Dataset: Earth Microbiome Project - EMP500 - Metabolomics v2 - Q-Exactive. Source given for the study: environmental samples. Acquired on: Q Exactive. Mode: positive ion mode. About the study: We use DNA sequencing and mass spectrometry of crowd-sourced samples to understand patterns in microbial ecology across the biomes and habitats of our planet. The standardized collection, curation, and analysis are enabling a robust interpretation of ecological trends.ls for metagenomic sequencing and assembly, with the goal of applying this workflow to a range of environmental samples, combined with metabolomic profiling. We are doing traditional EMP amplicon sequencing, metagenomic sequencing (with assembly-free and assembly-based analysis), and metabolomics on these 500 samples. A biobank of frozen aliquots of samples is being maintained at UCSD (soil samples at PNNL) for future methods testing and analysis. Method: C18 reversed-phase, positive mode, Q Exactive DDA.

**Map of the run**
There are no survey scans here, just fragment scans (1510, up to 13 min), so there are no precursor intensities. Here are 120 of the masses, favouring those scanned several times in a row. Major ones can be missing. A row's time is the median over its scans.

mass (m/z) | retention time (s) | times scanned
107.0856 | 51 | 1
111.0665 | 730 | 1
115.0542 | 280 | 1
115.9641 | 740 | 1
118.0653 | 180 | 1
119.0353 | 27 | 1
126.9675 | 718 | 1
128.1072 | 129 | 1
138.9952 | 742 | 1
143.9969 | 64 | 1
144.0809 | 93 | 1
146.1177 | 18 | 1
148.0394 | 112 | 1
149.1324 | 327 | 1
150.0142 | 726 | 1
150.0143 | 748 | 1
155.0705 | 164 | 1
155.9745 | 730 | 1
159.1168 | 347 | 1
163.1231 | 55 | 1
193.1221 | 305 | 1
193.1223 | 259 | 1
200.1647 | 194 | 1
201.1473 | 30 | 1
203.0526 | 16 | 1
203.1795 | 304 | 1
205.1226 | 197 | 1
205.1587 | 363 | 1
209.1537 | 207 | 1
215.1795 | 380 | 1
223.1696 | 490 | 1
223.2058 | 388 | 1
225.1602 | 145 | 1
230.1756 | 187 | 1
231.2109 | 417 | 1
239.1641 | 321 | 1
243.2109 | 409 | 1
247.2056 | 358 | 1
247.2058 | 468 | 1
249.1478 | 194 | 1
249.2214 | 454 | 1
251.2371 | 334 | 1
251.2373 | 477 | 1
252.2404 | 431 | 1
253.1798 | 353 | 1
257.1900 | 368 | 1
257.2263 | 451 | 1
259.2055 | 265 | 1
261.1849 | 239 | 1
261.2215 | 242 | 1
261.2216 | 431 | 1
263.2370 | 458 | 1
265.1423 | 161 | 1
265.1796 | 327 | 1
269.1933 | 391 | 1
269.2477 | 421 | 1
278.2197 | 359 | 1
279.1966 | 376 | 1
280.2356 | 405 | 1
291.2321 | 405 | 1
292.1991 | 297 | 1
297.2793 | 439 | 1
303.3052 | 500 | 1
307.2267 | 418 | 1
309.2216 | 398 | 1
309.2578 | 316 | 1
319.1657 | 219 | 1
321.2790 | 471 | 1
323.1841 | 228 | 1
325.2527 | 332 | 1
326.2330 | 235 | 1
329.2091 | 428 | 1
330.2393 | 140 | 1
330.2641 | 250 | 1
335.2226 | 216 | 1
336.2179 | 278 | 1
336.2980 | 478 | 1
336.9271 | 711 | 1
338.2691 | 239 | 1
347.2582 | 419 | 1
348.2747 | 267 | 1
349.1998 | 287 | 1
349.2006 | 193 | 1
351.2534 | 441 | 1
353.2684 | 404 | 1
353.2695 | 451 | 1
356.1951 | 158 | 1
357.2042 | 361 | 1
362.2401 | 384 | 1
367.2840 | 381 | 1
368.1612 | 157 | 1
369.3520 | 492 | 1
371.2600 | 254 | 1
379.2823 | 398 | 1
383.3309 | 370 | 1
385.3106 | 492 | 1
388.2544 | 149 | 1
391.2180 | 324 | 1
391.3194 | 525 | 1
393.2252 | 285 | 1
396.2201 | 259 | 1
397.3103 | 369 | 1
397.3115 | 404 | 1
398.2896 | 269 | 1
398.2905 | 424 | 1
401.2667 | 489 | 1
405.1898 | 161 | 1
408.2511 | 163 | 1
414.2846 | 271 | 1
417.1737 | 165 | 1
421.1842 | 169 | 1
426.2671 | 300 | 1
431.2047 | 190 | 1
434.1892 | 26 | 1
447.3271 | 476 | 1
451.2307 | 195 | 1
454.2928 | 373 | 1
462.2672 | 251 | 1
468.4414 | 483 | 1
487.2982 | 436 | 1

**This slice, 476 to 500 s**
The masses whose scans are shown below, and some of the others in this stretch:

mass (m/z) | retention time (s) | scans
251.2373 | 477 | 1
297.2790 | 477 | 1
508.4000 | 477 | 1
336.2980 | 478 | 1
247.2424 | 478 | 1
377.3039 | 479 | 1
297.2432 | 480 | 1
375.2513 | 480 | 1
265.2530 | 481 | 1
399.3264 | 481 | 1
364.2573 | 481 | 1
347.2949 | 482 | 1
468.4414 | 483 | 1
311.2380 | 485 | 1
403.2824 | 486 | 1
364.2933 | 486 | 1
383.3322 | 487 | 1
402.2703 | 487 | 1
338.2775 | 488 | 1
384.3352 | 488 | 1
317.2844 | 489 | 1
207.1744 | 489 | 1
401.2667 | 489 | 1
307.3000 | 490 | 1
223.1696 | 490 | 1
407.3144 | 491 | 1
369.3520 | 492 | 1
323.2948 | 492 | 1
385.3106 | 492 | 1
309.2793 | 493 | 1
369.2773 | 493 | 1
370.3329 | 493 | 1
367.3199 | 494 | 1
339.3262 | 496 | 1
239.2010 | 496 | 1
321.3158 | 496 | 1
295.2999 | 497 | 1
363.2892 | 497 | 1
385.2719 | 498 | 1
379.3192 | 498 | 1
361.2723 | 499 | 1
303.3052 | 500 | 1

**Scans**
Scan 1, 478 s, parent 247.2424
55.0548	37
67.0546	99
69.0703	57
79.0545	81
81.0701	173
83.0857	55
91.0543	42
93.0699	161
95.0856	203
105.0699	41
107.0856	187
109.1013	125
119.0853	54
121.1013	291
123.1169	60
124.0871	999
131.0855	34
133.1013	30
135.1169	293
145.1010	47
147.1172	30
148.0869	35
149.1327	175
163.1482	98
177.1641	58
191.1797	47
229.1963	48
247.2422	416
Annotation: The ion is C18H31+. Confidence 1.00.
Annotated peaks: 67.0546 C5H7+; 69.0703 C5H9+; 79.0545 C6H7+; 81.0701 C6H9+; 83.0857 C6H11+; 91.0543 C7H7+; 93.0699 C7H9+; 95.0856 C7H11+; 105.0699 C8H9+; 107.0856 C8H11+; 109.1013 C8H13+; 119.0853 C9H11+; 123.1169 C9H15+; 149.1327 C11H17+ loss of C7H14; 163.1482 C12H19+ loss of C6H12; 177.1641 C13H21+ loss of C5H10; 191.1797 C14H23+ loss of C4H8; 247.2422 C18H31+ (precursor)
Chance of each structure: 16% octadeca-7,9,12-trien-6-ol, CCCCCC=CCC=CC=CC(O)CCCCC as [M+H-H2O]+; 8% octadeca-9,12,15-trien-8-ol, CCC=CCC=CCC=CC(O)CCCCCCC as [M+H-H2O]+; 6% octadeca-3,6,9,12-tetraene, CCC=CCC=CCC=CCC=CCCCCC as [M+H]+; 70% not listed

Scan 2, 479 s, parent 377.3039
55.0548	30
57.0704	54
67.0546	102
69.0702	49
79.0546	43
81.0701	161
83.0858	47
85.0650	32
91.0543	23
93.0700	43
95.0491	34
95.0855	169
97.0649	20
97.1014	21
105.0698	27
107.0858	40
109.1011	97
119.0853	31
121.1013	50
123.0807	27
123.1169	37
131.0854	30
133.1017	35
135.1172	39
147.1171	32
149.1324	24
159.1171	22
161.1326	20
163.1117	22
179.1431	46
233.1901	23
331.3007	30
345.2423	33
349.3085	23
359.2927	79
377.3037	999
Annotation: Level 3: related to FA 20:3, with +C4H6O (+70.0419 Da). So [M+H]+ of C24H40O3. Treat the relationship as a lead only.
Annotated peaks: 55.0548 C4H7+; 57.0704 C4H9+; 67.0546 C5H7+; 69.0702 C5H9+; 79.0546 C6H7+; 81.0701 C6H9+; 83.0858 C6H11+; 85.0650 C5H9O+; 91.0543 C7H7+; 93.0700 C7H9+; 95.0855 C7H11+; 97.0649 C6H9O+; 97.1014 C7H13+; 105.0698 C8H9+; 107.0858 C8H11+; 109.1011 C8H13+; 119.0853 C9H11+; 123.1169 C9H15+; 149.1324 C11H17+; 161.1326 C12H17+; 163.1117 C11H15O+; 179.1431 C12H19O+; 233.1901 C16H25O+; 377.3037 C24H41O3+ (precursor)

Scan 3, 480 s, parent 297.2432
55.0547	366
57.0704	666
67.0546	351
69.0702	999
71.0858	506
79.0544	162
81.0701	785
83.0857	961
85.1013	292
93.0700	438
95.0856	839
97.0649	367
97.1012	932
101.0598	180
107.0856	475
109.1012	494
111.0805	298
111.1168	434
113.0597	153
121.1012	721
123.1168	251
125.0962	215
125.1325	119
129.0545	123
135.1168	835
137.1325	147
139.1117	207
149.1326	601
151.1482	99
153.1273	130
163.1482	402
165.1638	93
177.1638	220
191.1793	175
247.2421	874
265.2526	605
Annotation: The ion is C18H33O3+. Confidence 1.00. Likely class: Glycerolipids.
Annotated peaks: 55.0547 C4H7+; 57.0704 C4H9+; 67.0546 C5H7+; 69.0702 C5H9+; 71.0858 C5H11+; 79.0544 C6H7+; 81.0701 C6H9+; 83.0857 C6H11+; 85.1013 C6H13+; 93.0700 C7H9+; 95.0856 C7H11+; 97.0649 C6H9O+; 97.1012 C7H13+; 101.0598 C5H9O2+; 107.0856 C8H11+; 109.1012 C8H13+; 111.0805 C7H11O+; 111.1168 C8H15+; 113.0597 C6H9O2+; 123.1168 C9H15+; 125.0962 C8H13O+; 125.1325 C9H17+; 129.0545 C6H9O3+; 137.1325 C10H17+; 139.1117 C9H15O+; 149.1326 C11H17+; 151.1482 C11H19+; 153.1273 C10H17O+; 163.1482 C12H19+; 165.1638 C12H21+; 177.1638 C13H21+; 191.1793 C14H23+

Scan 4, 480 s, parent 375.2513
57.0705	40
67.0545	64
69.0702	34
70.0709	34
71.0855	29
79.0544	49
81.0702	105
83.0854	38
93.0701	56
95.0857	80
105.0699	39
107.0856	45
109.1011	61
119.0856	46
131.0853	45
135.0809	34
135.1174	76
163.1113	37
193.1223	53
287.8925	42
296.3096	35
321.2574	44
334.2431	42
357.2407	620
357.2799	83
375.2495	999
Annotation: Ion C21H36NaO4+, likely [M+Na]+ of C21H36O4; structure open. Confidence 0.72.
Annotated peaks: 57.0705 C4H9+; 67.0545 C5H7+; 69.0702 C5H9+; 71.0855 C5H11+; 79.0544 C6H7+; 81.0702 C6H9+; 83.0854 C6H11+; 93.0701 C7H9+; 95.0857 C7H11+; 105.0699 C8H9+; 107.0856 C8H11+; 109.1011 C8H13+; 119.0856 C9H11+; 135.0809 C9H11O+; 163.1113 C11H15O+; 193.1223 C12H17O2+; 357.2407 C21H34NaO3+ loss of H2O; 375.2495 C21H36NaO4+ (precursor)
Chance of each structure for C21H36O4 [M+Na]+: 23% CCCCCC(C)(O)C=CC1CCC(=O)C1CCCCCCC(=O)O; 77% not listed

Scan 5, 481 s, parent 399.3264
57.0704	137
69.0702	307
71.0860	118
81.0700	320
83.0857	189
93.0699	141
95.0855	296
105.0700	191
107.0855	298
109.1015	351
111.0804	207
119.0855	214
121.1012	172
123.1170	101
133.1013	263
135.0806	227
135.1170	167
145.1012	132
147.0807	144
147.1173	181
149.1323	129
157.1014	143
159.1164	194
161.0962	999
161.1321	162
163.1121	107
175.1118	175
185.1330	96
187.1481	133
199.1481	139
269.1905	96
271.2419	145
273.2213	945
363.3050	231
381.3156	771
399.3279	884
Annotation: The ion is C27H43O2+. Confidence 1.00. Likely class: Steroids and steroid derivatives.
Annotated peaks: 57.0704 C4H9+; 69.0702 C5H9+; 71.0860 C5H11+; 81.0700 C6H9+; 83.0857 C6H11+; 93.0699 C7H9+; 95.0855 C7H11+; 105.0700 C8H9+; 107.0855 C8H11+; 109.1015 C8H13+; 111.0804 C7H11O+; 119.0855 C9H11+; 123.1170 C9H15+; 135.0806 C9H11O+; 147.0807 C10H11O+; 149.1323 C11H17+; 157.1014 C12H13+; 161.0962 C11H13O+; 161.1321 C12H17+; 163.1121 C11H15O+; 175.1118 C12H15O+; 185.1330 C14H17+; 187.1481 C14H19+; 199.1481 C15H19+; 269.1905 C19H25O+; 271.2419 C20H31+; 273.2213 C19H29O+; 363.3050 C27H39+ loss of 2 H2O; 381.3156 C27H41O+ loss of H2O; 399.3279 C27H43O2+ (precursor)
Chance of each structure for C27H42O2 [M+H]+: 21% CC(C)=CCCC(C)C1CC(=O)C2=C3CCC4CC(O)CCC4(C)C3CCC21C; 6% C=C1CCC(O)CC1=CC=C1CCCC2(C=O)C1CCC2C(C)CCCC(C)C; 5% C=C1CCC(O)CC1=CC=C1CCCC2(C)C1CC(=O)C2C(C)CCCC(C)C; 5% C=C1CCC(O)CC1=CC=C1CCCC2(C)C1C(=O)CC2C(C)CCCC(C)C; 63% not listed

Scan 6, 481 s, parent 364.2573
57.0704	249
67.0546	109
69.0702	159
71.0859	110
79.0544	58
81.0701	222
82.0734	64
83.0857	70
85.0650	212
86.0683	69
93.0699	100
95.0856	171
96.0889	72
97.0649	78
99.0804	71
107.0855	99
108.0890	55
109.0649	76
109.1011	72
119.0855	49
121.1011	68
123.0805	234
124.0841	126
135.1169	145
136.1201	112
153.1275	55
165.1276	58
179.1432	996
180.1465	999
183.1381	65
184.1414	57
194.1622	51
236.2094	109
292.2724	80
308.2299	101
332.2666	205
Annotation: Small ions: 165.1276 C11H17O+, 153.1275 C10H17O+, 123.0805 C8H11O+, 109.1011 C8H13+, 109.0649 C7H9O+, 107.0855 C8H11+, 99.0804 C6H11O+, 97.0649 C6H9O+, 95.0856 C7H11+, 93.0699 C7H9+, 85.0650 C5H9O+, 83.0857 C6H11+, 81.0701 C6H9+, 79.0544 C6H7+, 71.0859 C5H11+, 69.0702 C5H9+, 67.0546 C5H7+, 57.0704 C4H9+.

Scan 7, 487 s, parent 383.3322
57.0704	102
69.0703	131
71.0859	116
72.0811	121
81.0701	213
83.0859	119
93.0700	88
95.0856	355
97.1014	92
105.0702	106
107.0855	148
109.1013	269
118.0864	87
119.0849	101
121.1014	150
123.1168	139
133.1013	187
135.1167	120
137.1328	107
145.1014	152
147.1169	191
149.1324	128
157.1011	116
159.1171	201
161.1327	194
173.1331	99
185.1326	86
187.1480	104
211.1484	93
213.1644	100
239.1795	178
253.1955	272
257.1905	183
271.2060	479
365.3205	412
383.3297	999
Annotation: The ion is C27H43O+. Confidence 1.00.
Annotated peaks: 57.0704 C4H9+; 69.0703 C5H9+; 71.0859 C5H11+; 81.0701 C6H9+; 83.0859 C6H11+; 93.0700 C7H9+; 95.0856 C7H11+; 97.1014 C7H13+; 105.0702 C8H9+; 107.0855 C8H11+; 109.1013 C8H13+; 119.0849 C9H11+; 123.1168 C9H15+; 137.1328 C10H17+; 149.1324 C11H17+; 157.1011 C12H13+; 161.1327 C12H17+; 173.1331 C13H17+; 185.1326 C14H17+; 187.1480 C14H19+; 211.1484 C16H19+; 213.1644 C16H21+; 239.1795 C18H23+; 253.1955 C19H25+; 257.1905 C18H25O+; 271.2060 C19H27O+; 365.3205 C27H41+ loss of H2O; 383.3297 C27H43O+ (precursor)

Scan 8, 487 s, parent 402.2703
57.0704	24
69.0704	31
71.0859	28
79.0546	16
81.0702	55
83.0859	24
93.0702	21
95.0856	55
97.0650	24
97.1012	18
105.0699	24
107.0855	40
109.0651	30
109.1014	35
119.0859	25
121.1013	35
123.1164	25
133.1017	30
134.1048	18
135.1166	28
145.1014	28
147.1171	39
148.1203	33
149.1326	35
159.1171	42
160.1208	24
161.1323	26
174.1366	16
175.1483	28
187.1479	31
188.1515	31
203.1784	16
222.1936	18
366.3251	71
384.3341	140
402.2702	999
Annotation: Small ions: 161.1323 C12H17+, 149.1326 C11H17+, 123.1164 C9H15+, 119.0859 C9H11+, 109.1014 C8H13+, 109.0651 C7H9O+, 107.0855 C8H11+, 105.0699 C8H9+, 97.1012 C7H13+, 97.0650 C6H9O+, 95.0856 C7H11+, 93.0702 C7H9+, 83.0859 C6H11+, 81.0702 C6H9+, 79.0546 C6H7+, 71.0859 C5H11+, 69.0704 C5H9+, 57.0704 C4H9+.

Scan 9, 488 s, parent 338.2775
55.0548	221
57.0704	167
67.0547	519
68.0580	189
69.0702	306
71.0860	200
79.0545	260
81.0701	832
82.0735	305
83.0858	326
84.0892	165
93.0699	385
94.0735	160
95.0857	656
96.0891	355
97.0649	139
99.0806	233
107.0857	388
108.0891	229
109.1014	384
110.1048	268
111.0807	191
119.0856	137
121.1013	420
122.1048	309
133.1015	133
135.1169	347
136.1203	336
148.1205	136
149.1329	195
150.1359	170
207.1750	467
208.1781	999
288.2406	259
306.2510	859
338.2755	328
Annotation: Neutral losses: CH4O to 306.2510. Small ions: 119.0856 C9H11+, 111.0807 C7H11O+, 109.1014 C8H13+, 107.0857 C8H11+, 99.0806 C6H11O+, 97.0649 C6H9O+, 95.0857 C7H11+, 93.0699 C7H9+, 83.0858 C6H11+, 81.0701 C6H9+, 79.0545 C6H7+, 71.0860 C5H11+, 69.0702 C5H9+, 67.0547 C5H7+, 57.0704 C4H9+, 55.0548 C4H7+.

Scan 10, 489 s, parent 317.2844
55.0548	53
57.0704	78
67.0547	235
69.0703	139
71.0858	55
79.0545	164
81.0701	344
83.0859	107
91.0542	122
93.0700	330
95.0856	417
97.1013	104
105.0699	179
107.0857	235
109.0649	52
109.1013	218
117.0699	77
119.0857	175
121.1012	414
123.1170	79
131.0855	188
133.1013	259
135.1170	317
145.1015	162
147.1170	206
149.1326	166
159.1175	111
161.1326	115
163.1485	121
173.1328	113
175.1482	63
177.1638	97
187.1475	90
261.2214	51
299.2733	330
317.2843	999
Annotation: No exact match. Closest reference: FA 20:3 ([M+H-H2O]+ 289.2526), shifted by +28.0313 (+C2H4). Ion formula C22H37O+. Likely change: C2H4 more (chain two carbons longer, or two methyls).
Annotated peaks: 55.0548 C4H7+; 57.0704 C4H9+; 67.0547 C5H7+; 69.0703 C5H9+; 71.0858 C5H11+; 79.0545 C6H7+; 81.0701 C6H9+; 83.0859 C6H11+; 91.0542 C7H7+; 93.0700 C7H9+; 95.0856 C7H11+; 97.1013 C7H13+; 105.0699 C8H9+; 107.0857 C8H11+; 109.1013 C8H13+; 117.0699 C9H9+; 119.0857 C9H11+; 123.1170 C9H15+; 149.1326 C11H17+; 161.1326 C12H17+; 163.1485 C12H19+; 173.1328 C13H17+; 175.1482 C13H19+; 177.1638 C13H21+; 187.1475 C14H19+; 299.2733 C22H35+ loss of H2O; 317.2843 C22H37O+ (precursor)

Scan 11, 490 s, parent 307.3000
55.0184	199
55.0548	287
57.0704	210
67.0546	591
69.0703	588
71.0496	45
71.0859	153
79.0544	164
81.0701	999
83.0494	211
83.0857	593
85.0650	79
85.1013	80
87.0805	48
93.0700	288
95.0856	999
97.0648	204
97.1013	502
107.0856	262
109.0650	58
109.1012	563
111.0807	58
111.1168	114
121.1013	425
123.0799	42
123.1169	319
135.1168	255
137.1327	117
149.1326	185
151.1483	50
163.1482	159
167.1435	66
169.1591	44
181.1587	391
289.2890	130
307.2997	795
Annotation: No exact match. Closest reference: FA 18:1 ([M+H-H2O]+ 265.2526), shifted by +42.0470 (+C3H6). Ion formula C21H39O+. Most simply C3H6 more (longer chain), position undetermined. The formula is firmer than the structure.
Annotated peaks: 55.0548 C4H7+; 57.0704 C4H9+; 67.0546 C5H7+; 69.0703 C5H9+; 71.0496 C4H7O+; 71.0859 C5H11+; 79.0544 C6H7+; 81.0701 C6H9+; 83.0857 C6H11+; 85.0650 C5H9O+; 85.1013 C6H13+; 93.0700 C7H9+; 95.0856 C7H11+; 97.0648 C6H9O+; 97.1013 C7H13+; 107.0856 C8H11+; 109.1012 C8H13+; 111.0807 C7H11O+; 111.1168 C8H15+; 123.1169 C9H15+; 137.1327 C10H17+; 149.1326 C11H17+; 151.1483 C11H19+; 163.1482 C12H19+; 167.1435 C11H19O+; 169.1591 C11H21O+; 181.1587 C12H21O+; 289.2890 C21H37+ loss of H2O; 307.2997 C21H39O+ (precursor)

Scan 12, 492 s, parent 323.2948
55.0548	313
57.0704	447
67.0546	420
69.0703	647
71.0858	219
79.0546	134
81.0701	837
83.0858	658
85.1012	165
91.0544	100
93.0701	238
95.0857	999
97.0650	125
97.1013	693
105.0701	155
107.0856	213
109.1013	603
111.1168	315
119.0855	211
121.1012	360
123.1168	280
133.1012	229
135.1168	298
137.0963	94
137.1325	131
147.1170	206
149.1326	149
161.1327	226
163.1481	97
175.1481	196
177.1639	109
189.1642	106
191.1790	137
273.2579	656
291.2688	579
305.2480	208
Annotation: The ion is C21H39O2+. Confidence 1.00.
Annotated peaks: 55.0548 C4H7+; 57.0704 C4H9+; 67.0546 C5H7+; 69.0703 C5H9+; 71.0858 C5H11+; 79.0546 C6H7+; 81.0701 C6H9+; 83.0858 C6H11+; 85.1012 C6H13+; 91.0544 C7H7+; 93.0701 C7H9+; 95.0857 C7H11+; 97.0650 C6H9O+; 97.1013 C7H13+; 105.0701 C8H9+; 107.0856 C8H11+; 109.1013 C8H13+; 111.1168 C8H15+; 119.0855 C9H11+; 123.1168 C9H15+; 137.0963 C9H13O+; 137.1325 C10H17+; 149.1326 C11H17+; 161.1327 C12H17+; 163.1481 C12H19+; 175.1481 C13H19+; 177.1639 C13H21+; 191.1790 C14H23+; 273.2579 C20H33+; 291.2688 C20H35O+ loss of CH4O

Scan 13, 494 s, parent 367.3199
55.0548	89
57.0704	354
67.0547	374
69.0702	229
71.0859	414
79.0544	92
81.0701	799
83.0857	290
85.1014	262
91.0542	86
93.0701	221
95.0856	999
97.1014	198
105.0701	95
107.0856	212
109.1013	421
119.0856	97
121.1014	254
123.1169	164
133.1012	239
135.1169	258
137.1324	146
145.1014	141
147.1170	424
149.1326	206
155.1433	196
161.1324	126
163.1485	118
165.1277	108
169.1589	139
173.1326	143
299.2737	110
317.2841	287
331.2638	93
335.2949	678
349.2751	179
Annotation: Tentatively the lipid FA 22:2;O methyl ester (C23H42O3, [M+H]+). Confidence 0.54.
Annotated peaks: 55.0548 C4H7+; 57.0704 C4H9+; 67.0547 C5H7+; 69.0702 C5H9+; 71.0859 C5H11+; 79.0544 C6H7+; 81.0701 C6H9+; 83.0857 C6H11+; 85.1014 C6H13+; 91.0542 C7H7+; 93.0701 C7H9+; 95.0856 C7H11+; 97.1014 C7H13+; 105.0701 C8H9+; 107.0856 C8H11+; 109.1013 C8H13+; 119.0856 C9H11+; 123.1169 C9H15+; 137.1324 C10H17+; 149.1326 C11H17+; 155.1433 C10H19O+; 161.1324 C12H17+; 163.1485 C12H19+; 165.1277 C11H17O+; 169.1589 C11H21O+; 173.1326 C13H17+; 299.2737 C22H35+; 317.2841 C22H37O+; 335.2949 C22H39O2+ loss of CH4O

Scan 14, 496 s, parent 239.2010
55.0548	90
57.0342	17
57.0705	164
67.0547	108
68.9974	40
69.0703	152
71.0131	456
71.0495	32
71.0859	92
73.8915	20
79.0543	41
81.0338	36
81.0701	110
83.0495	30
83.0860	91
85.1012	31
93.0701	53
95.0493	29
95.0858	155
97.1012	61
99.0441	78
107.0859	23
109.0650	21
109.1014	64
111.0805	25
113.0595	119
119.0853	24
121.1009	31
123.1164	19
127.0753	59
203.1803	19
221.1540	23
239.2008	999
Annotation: Ion C15H27O2+, likely [M+H]+ of C15H26O2; structure open. Confidence 0.82.
Annotated peaks: 55.0548 C4H7+; 57.0705 C4H9+; 67.0547 C5H7+; 68.9974 C3HO2+; 69.0703 C5H9+; 71.0131 C3H3O2+; 71.0495 C4H7O+; 71.0859 C5H11+; 79.0543 C6H7+; 81.0338 C5H5O+; 81.0701 C6H9+; 83.0495 C5H7O+; 83.0860 C6H11+; 85.1012 C6H13+; 93.0701 C7H9+; 95.0493 C6H7O+; 95.0858 C7H11+; 97.1012 C7H13+; 99.0441 C5H7O2+; 107.0859 C8H11+; 109.0650 C7H9O+; 109.1014 C8H13+; 111.0805 C7H11O+; 113.0595 C6H9O2+; 119.0853 C9H11+; 123.1164 C9H15+; 127.0753 C7H11O2+; 203.1803 C15H23+ loss of 2 H2O; 239.2008 C15H27O2+ (precursor)

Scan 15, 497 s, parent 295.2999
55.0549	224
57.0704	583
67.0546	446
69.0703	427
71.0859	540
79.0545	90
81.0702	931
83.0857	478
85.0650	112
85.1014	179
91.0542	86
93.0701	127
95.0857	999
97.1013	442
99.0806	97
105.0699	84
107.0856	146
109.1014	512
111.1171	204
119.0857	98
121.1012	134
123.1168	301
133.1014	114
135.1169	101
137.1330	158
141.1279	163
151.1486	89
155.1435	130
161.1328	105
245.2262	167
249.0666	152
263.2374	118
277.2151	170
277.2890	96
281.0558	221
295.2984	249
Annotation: The ion is C20H39O+. Confidence 0.99.
Annotated peaks: 55.0549 C4H7+; 57.0704 C4H9+; 67.0546 C5H7+; 69.0703 C5H9+; 71.0859 C5H11+; 79.0545 C6H7+; 81.0702 C6H9+; 83.0857 C6H11+; 85.0650 C5H9O+; 85.1014 C6H13+; 93.0701 C7H9+; 95.0857 C7H11+; 97.1013 C7H13+; 99.0806 C6H11O+; 107.0856 C8H11+; 109.1014 C8H13+; 111.1171 C8H15+; 123.1168 C9H15+; 137.1330 C10H17+; 141.1279 C9H17O+; 151.1486 C11H19+; 155.1435 C10H19O+; 277.2890 C20H37+ loss of H2O; 295.2984 C20H39O+ (precursor)

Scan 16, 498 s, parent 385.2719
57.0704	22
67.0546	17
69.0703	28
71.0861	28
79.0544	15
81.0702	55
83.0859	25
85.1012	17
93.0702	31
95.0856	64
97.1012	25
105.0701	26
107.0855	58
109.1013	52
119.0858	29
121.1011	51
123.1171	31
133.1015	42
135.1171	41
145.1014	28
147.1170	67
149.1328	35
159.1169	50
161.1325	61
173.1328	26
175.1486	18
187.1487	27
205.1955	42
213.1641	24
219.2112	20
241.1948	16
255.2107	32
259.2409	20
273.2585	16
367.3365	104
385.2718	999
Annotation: Small ions: 173.1328 C13H17+, 161.1325 C12H17+, 149.1328 C11H17+, 123.1171 C9H15+, 119.0858 C9H11+, 109.1013 C8H13+, 107.0855 C8H11+, 105.0701 C8H9+, 97.1012 C7H13+, 95.0856 C7H11+, 93.0702 C7H9+, 85.1012 C6H13+, 83.0859 C6H11+, 81.0702 C6H9+, 79.0544 C6H7+, 71.0861 C5H11+, 69.0703 C5H9+, 67.0546 C5H7+, 57.0704 C4H9+.

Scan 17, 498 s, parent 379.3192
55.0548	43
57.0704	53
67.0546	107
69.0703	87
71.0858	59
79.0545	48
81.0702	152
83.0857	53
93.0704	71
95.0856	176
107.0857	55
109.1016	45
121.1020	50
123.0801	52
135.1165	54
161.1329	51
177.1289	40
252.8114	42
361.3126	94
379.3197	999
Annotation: The ion is C24H43O3+. Confidence 0.98.
Annotated peaks: 55.0548 C4H7+; 57.0704 C4H9+; 67.0546 C5H7+; 69.0703 C5H9+; 71.0858 C5H11+; 79.0545 C6H7+; 81.0702 C6H9+; 83.0857 C6H11+; 93.0704 C7H9+; 95.0856 C7H11+; 107.0857 C8H11+; 109.1016 C8H13+; 123.0801 C8H11O+; 161.1329 C12H17+; 379.3197 C24H43O3+ (precursor)

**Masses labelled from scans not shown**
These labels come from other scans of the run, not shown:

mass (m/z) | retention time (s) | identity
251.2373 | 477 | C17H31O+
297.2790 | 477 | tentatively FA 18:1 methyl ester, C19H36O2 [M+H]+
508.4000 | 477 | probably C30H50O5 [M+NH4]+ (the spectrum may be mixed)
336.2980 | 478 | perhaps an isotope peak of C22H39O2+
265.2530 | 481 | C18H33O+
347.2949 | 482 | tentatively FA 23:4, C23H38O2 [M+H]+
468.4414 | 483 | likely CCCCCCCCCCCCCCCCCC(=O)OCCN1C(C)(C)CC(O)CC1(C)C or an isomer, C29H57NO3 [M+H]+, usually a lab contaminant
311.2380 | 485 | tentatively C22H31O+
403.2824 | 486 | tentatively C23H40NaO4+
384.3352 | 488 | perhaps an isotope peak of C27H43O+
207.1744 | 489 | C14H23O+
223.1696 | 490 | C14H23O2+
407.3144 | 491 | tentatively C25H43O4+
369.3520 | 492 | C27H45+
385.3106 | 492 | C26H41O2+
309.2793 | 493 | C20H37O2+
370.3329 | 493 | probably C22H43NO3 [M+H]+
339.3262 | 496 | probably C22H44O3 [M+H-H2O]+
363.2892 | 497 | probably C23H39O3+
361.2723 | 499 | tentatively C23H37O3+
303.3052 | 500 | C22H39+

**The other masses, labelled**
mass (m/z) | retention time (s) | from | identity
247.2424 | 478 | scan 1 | C18H31+
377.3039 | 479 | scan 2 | probably C24H40O3 [M+H]+
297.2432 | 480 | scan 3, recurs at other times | C18H33O3+ (perhaps background, or a peak's tail)
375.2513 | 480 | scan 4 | probably C21H36O4 [M+Na]+
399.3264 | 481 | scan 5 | C27H43O2+
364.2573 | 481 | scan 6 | unknown
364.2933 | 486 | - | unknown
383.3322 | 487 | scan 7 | C27H43O+
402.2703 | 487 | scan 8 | unknown
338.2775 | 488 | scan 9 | unknown
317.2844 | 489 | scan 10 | C22H37O+
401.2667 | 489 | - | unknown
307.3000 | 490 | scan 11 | C21H39O+
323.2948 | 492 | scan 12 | C21H39O2+
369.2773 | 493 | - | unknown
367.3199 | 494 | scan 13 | tentatively FA 22:2;O methyl ester, C23H42O3 [M+H]+
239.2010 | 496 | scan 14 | probably C15H26O2 [M+H]+
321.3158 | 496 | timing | probably [M+H-2H2O]+ of the molecule that gives 339.3262 (C22H44O3)
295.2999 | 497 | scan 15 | C20H39O+
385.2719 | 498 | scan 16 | unknown
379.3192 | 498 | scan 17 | C24H43O3+

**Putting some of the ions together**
- At 496 s, 2 masses probably come from one molecule, C22H44O3: 339.3262 [M+H-H2O]+ and 321.3158 [M+H-2H2O]+.